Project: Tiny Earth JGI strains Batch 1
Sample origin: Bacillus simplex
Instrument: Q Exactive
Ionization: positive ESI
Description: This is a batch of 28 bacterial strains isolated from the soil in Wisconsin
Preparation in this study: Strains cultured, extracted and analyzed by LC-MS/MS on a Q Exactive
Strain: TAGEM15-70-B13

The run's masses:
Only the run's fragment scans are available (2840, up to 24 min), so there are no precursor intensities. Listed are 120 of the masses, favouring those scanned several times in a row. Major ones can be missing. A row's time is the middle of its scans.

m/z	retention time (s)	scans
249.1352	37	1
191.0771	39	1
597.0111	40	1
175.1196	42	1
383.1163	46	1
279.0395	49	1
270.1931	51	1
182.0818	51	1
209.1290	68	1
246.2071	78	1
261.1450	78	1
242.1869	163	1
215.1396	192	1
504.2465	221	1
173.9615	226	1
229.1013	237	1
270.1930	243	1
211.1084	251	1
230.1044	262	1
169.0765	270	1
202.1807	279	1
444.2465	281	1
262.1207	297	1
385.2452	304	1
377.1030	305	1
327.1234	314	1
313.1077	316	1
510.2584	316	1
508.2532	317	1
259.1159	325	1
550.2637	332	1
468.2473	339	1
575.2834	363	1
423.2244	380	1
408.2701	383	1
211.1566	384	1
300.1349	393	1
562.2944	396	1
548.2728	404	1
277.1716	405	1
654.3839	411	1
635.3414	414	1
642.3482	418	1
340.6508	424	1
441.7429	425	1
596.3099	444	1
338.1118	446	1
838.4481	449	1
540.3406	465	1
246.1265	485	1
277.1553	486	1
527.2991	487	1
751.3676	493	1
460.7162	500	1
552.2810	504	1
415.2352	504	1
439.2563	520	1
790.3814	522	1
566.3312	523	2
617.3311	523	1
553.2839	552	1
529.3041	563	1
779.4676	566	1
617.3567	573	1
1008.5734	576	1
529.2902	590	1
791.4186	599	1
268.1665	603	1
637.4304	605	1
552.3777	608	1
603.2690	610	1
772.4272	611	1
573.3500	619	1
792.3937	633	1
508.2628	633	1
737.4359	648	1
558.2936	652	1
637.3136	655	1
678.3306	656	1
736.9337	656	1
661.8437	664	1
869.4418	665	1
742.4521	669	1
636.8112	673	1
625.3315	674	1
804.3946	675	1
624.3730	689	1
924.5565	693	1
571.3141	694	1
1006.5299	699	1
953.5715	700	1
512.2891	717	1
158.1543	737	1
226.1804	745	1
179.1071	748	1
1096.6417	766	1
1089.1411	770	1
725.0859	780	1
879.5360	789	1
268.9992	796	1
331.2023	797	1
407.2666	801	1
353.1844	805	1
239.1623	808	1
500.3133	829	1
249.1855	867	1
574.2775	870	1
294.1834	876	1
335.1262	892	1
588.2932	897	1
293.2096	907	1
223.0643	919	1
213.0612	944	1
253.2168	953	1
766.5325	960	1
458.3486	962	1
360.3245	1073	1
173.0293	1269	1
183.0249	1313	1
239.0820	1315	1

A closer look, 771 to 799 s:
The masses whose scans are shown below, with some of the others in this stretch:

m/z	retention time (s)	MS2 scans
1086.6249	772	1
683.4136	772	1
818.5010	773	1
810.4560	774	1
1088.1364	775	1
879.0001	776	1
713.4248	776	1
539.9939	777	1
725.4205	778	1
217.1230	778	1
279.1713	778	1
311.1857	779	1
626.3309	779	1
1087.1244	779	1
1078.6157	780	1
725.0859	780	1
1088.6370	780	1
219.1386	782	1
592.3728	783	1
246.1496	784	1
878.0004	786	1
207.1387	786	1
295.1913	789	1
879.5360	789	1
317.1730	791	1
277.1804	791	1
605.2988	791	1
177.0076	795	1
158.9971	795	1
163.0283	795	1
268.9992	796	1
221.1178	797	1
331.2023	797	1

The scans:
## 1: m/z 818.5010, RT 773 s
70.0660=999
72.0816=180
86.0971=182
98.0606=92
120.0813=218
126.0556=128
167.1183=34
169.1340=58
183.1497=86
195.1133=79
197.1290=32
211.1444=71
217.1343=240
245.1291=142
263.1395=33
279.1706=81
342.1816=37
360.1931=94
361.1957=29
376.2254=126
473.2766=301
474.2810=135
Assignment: Fragments with one fitting formula: 169.1340 C9H17N2O+, 126.0556 C6H8NO2+, 120.0813 C8H10N+, 98.0606 C5H8NO+, 86.0971 C5H12N+.

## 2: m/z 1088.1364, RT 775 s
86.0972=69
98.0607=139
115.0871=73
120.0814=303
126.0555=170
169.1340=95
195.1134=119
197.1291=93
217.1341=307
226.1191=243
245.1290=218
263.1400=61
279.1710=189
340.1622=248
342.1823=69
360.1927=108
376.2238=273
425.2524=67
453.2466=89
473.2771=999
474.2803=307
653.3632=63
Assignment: Fragments with one fitting formula: 169.1340 C9H17N2O+, 126.0555 C6H8NO2+, 120.0814 C8H10N+, 115.0871 C5H11N2O+, 98.0607 C5H8NO+, 86.0972 C5H12N+.

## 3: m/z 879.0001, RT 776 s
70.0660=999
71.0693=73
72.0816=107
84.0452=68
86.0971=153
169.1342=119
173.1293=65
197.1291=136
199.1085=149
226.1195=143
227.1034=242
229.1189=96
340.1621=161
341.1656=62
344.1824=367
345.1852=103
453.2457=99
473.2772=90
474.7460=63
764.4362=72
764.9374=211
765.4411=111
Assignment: Fragments with one fitting formula: 173.1293 C8H17N2O2+, 169.1342 C9H17N2O+, 86.0971 C5H12N+, 84.0452 C4H6NO+.

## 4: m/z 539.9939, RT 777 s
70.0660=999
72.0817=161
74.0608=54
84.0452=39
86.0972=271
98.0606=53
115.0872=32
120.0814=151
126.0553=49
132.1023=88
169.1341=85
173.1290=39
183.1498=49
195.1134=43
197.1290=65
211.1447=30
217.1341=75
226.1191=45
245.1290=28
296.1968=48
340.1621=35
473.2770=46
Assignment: Fragments with one fitting formula: 169.1341 C9H17N2O+, 132.1023 C6H14NO2+, 120.0814 C8H10N+, 98.0606 C5H8NO+, 86.0972 C5H12N+, 74.0608 C3H8NO+.

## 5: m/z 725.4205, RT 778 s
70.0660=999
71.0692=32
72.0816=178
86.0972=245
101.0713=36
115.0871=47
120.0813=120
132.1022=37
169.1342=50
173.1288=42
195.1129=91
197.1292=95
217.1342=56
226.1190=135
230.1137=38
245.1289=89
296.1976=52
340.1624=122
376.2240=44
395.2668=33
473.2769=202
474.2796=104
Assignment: Fragments with one fitting formula: 169.1342 C9H17N2O+, 120.0813 C8H10N+, 86.0972 C5H12N+.

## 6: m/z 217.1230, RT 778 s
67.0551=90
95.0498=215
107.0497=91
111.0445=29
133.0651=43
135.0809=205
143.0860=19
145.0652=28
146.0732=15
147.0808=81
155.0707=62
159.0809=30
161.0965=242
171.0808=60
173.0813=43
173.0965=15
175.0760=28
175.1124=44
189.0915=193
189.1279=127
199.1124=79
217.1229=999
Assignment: Composition C14H17O2+; not identified further.
Peaks:
  67.0551 C5H7+ loss of C9H10O2
  95.0498 C6H7O+ loss of C8H10O
  107.0497 C7H7O+ loss of C7H10O
  111.0445 C6H7O2+ loss of C8H10
  133.0651 C9H9O+ loss of C5H8O
  135.0809 C9H11O+ loss of C5H6O
  143.0860 C11H11+ loss of C3H6O2
  145.0652 C10H9O+ loss of C4H8O
  147.0808 C10H11O+ loss of C4H6O
  159.0809 C11H11O+ loss of C3H6O
  161.0965 C11H13O+ loss of C3H4O
  171.0808 C12H11O+ loss of C2H6O
  173.0965 C12H13O+ loss of C2H4O
  175.0760 C11H11O2+ loss of C3H6
  175.1124 C12H15O+ loss of C2H2O
  189.0915 C12H13O2+ loss of C2H4
  189.1279 C13H17O+ loss of CO
  199.1124 C14H15O+ loss of H2O
  217.1229 C14H17O2+ precursor

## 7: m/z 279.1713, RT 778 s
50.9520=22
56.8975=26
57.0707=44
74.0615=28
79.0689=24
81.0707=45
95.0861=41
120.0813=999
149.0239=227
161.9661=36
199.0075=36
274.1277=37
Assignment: Likely formula C15H22N2O3 ([M+H]+, ion C15H23N2O3+).
Peaks:
  57.0707 C4H9+
  81.0707 C6H9+ loss of C9H14N2O3
  95.0861 C7H11+ loss of C8H12N2O3
  120.0813 C8H10N+ loss of C7H13NO3
  149.0239 C8H5O3+ loss of C7H18N2
Structure candidates for C15H22N2O3 [M+H]+, most likely first:
  H-Leu-Phe-OH, CC(C)CC(N)C(=O)NC(Cc1ccccc1)C(=O)O, p=12%
  H-Phe-Leu-OH, CC(C)CC(NC(=O)C(N)Cc1ccccc1)C(=O)O, p=6%
  H-Ile-Phe, CCC(C)C(N)C(=O)NC(Cc1ccccc1)C(=O)O, p=5%
  Phenylalanylisoleucine, CCC(C)C(NC(=O)C(N)Cc1ccccc1)C(=O)O, p=3%
  something else, p=74%

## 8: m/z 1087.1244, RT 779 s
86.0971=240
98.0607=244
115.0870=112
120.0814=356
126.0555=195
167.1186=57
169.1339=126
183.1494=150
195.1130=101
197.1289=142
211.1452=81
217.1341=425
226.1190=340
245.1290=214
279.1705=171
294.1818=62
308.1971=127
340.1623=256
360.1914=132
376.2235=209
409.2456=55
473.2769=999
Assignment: Fragments with one fitting formula: 169.1339 C9H17N2O+, 167.1186 C9H15N2O+, 126.0555 C6H8NO2+, 120.0814 C8H10N+, 115.0870 C5H11N2O+, 98.0607 C5H8NO+, 86.0971 C5H12N+.

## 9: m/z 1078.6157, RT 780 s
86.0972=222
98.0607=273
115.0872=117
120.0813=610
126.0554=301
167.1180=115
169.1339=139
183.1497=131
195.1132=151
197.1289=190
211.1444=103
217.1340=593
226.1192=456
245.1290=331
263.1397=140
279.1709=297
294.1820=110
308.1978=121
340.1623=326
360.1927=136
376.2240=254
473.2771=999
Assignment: Fragments with one fitting formula: 169.1339 C9H17N2O+, 126.0554 C6H8NO2+, 120.0813 C8H10N+, 115.0872 C5H11N2O+, 98.0607 C5H8NO+, 86.0972 C5H12N+.

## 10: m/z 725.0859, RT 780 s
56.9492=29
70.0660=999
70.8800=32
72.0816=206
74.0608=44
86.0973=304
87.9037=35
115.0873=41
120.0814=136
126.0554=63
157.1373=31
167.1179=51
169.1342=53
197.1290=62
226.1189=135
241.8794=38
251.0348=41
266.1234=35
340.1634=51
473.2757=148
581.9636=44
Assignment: Fragments with one fitting formula: 169.1342 C9H17N2O+, 126.0554 C6H8NO2+, 120.0814 C8H10N+.

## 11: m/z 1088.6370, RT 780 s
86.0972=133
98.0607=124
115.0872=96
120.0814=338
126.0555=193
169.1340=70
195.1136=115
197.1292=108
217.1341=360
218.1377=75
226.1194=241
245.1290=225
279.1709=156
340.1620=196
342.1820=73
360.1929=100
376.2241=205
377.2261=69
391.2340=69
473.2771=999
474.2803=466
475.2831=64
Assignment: Fragments with one fitting formula: 169.1340 C9H17N2O+, 126.0555 C6H8NO2+, 120.0814 C8H10N+, 115.0872 C5H11N2O+, 98.0607 C5H8NO+, 86.0972 C5H12N+.

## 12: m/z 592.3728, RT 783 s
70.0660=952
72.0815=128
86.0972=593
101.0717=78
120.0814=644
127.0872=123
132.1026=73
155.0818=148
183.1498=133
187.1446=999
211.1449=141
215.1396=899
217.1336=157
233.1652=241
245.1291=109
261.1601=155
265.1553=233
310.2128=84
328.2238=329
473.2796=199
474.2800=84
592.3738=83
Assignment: Likely formula C30H49N5O7 ([M+H]+, ion C30H50N5O7+).
Peaks:
  70.0660 C4H8N+
  72.0815 C4H10N+
  86.0972 C5H12N+
  101.0717 C4H9N2O+
  120.0814 C8H10N+
  127.0872 C6H11N2O+
  132.1026 C6H14NO2+
  155.0818 C7H11N2O2+
  183.1498 C10H19N2O+
  187.1446 C9H19N2O2+
  211.1449 C11H19N2O2+
  215.1396 C10H19N2O3+
  217.1336 C13H17N2O+
  233.1652 C14H21N2O+
  245.1291 C14H17N2O2+
  261.1601 C15H21N2O2+
  265.1553 C14H21N2O3+
  310.2128 C16H28N3O3+
  328.2238 C16H30N3O4+
  592.3738 C30H50N5O7+ precursor

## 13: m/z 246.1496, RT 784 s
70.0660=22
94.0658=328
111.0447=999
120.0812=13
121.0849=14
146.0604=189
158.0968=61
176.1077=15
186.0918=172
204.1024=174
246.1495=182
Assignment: Likely formula C15H19NO2 ([M+H]+, ion C15H20NO2+).
Peaks:
  94.0658 C6H8N+ loss of C9H12O2
  111.0447 C6H7O2+ loss of C9H13N
  146.0604 C9H8NO+ loss of C6H12O
  158.0968 C11H12N+ loss of C4H8O2
  186.0918 C12H12NO+ loss of C3H8O
  204.1024 C12H14NO2+ loss of C3H6
  246.1495 C15H20NO2+ precursor

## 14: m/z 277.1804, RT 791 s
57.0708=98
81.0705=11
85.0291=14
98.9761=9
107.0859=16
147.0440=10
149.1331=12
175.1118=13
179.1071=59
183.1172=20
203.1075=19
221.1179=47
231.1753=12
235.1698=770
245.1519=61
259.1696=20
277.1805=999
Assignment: Composition C17H25O3+; not identified further.
Peaks:
  57.0708 C4H9+
  179.1071 C11H15O2+ loss of C6H10O
  221.1179 C13H17O3+ loss of C4H8
  235.1698 C15H23O2+ loss of C2H2O
  277.1805 C17H25O3+ precursor

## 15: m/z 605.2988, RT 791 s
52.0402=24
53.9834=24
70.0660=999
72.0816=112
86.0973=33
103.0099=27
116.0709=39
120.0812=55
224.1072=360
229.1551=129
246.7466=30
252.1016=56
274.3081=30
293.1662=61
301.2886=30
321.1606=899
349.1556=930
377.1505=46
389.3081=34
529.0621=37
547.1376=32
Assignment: Best ion formula, uncertain: C33H41N4O7+. This spectrum alone may not be enough to confirm it.
Peaks:
  70.0660 C4H8N+
  72.0816 C4H10N+
  120.0812 C8H10N+
  224.1072 C15H14NO+
  229.1551 C11H21N2O3+
  293.1662 C19H21N2O+
  321.1606 C20H21N2O2+
  349.1556 C21H21N2O3+
  377.1505 C22H21N2O4+

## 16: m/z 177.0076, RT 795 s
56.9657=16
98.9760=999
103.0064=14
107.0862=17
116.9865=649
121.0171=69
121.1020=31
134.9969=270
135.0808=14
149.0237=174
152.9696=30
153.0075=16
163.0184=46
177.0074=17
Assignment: Reads as calcium adduct ion (CaC4H9O5+).

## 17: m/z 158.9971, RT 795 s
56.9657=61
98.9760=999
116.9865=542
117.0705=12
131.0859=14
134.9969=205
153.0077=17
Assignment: Likely inorganic or metal-containing ion.

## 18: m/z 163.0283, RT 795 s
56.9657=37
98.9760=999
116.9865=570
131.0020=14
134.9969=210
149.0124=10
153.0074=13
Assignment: Likely inorganic or metal-containing ion.

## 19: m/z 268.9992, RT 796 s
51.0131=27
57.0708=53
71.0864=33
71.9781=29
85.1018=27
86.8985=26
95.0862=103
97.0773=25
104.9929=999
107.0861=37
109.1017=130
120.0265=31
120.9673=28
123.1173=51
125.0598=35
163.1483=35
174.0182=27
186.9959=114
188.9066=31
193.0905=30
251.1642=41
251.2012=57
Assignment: Reads as salt cluster ion (C6H9O6Na4+).

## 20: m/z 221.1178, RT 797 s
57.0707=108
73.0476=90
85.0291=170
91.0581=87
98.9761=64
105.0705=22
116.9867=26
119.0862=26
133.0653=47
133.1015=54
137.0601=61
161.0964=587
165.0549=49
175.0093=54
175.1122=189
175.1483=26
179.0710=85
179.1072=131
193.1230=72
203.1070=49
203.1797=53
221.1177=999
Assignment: Composition C13H17O3+; not identified further.
Peaks:
  57.0707 C4H9+ loss of C9H8O3
  85.0291 C4H5O2+ loss of C9H12O
  119.0862 C9H11+ loss of C4H6O3
  133.0653 C9H9O+ loss of C4H8O2
  133.1015 C10H13+ loss of C3H4O3
  137.0601 C8H9O2+ loss of C5H8O
  161.0964 C11H13O+ loss of C2H4O2
  165.0549 C9H9O3+ loss of C4H8
  175.1122 C12H15O+ loss of CH2O2
  179.0710 C10H11O3+ loss of C3H6
  179.1072 C11H15O2+ loss of C2H2O
  193.1230 C12H17O2+ loss of CO
  203.1070 C13H15O2+ loss of H2O
  221.1177 C13H17O3+ precursor

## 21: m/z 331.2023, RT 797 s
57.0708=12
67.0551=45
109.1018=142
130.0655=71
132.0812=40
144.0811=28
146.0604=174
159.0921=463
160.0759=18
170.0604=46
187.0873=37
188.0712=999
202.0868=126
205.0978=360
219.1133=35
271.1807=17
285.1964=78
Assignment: C19H26N2O3, seen as [M+H]+. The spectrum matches Trp-C8:0, CCCCCCCC(=O)NC(Cc1c[nH]c2ccccc12)C(=O)O (MSI level 2).
Peaks:
  109.1018 C8H13+
  130.0655 C9H8N+ indolylmethyl (quinolinium)
  132.0812 C9H10N+ (piece *Cc1c[nH]c2ccccc12)
  144.0811 C10H10N+ loss of C9H17NO3
  146.0604 C9H8NO+ loss of C10H19NO2
  159.0921 C10H11N2+ tryptophan immonium
  160.0759 C10H10NO+ loss of C9H17NO2
  170.0604 C11H8NO+ loss of C8H19NO2
  187.0873 C11H11N2O+ loss of C8H16O2
  188.0712 C11H10NO2+ (piece *C(Cc1c[nH]c2ccccc12)C(=O)O)
  205.0978 C11H13N2O2+ (piece *NC(Cc1c[nH]c2ccccc12)C(=O)O)
  285.1964 C18H25N2O+ loss of CH2O2

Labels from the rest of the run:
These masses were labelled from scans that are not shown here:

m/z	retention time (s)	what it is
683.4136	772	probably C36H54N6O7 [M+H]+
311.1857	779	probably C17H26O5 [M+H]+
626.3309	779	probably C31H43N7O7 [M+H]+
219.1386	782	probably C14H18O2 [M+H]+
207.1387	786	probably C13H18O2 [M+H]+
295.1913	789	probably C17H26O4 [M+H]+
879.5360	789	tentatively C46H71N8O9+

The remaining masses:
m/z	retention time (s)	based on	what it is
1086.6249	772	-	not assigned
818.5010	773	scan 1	not assigned
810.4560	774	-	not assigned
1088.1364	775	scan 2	not assigned
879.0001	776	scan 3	not assigned
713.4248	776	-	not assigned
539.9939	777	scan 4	not assigned
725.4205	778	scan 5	not assigned
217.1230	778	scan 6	C14H17O2+
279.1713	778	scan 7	probably C15H22N2O3 [M+H]+
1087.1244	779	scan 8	not assigned
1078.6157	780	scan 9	not assigned
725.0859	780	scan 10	not assigned
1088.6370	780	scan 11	not assigned
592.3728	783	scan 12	probably C30H49N5O7 [M+H]+
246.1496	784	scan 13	probably C15H19NO2 [M+H]+
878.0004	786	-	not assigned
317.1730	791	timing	probably [M+Na]+ of the molecule that gives 295.1913 (C17H26O4)
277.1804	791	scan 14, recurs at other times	C17H25O3+ (perhaps background, or a peak's tail)
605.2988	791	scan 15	tentatively C33H41N4O7+
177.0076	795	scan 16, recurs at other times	probably a calcium adduct ion (perhaps background, or a peak's tail)
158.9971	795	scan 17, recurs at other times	probably an inorganic or metal-containing ion (perhaps background, or a peak's tail)
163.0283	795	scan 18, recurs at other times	probably an inorganic or metal-containing ion (perhaps background, or a peak's tail)
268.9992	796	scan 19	probably a salt cluster ion
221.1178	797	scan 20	C13H17O3+
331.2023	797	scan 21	putatively Trp-C8:0, C19H26N2O3 [M+H]+

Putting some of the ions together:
- At 789 s, 2 masses probably come from one molecule, C17H26O4: 295.1913 [M+H]+ and 317.1730 [M+Na]+.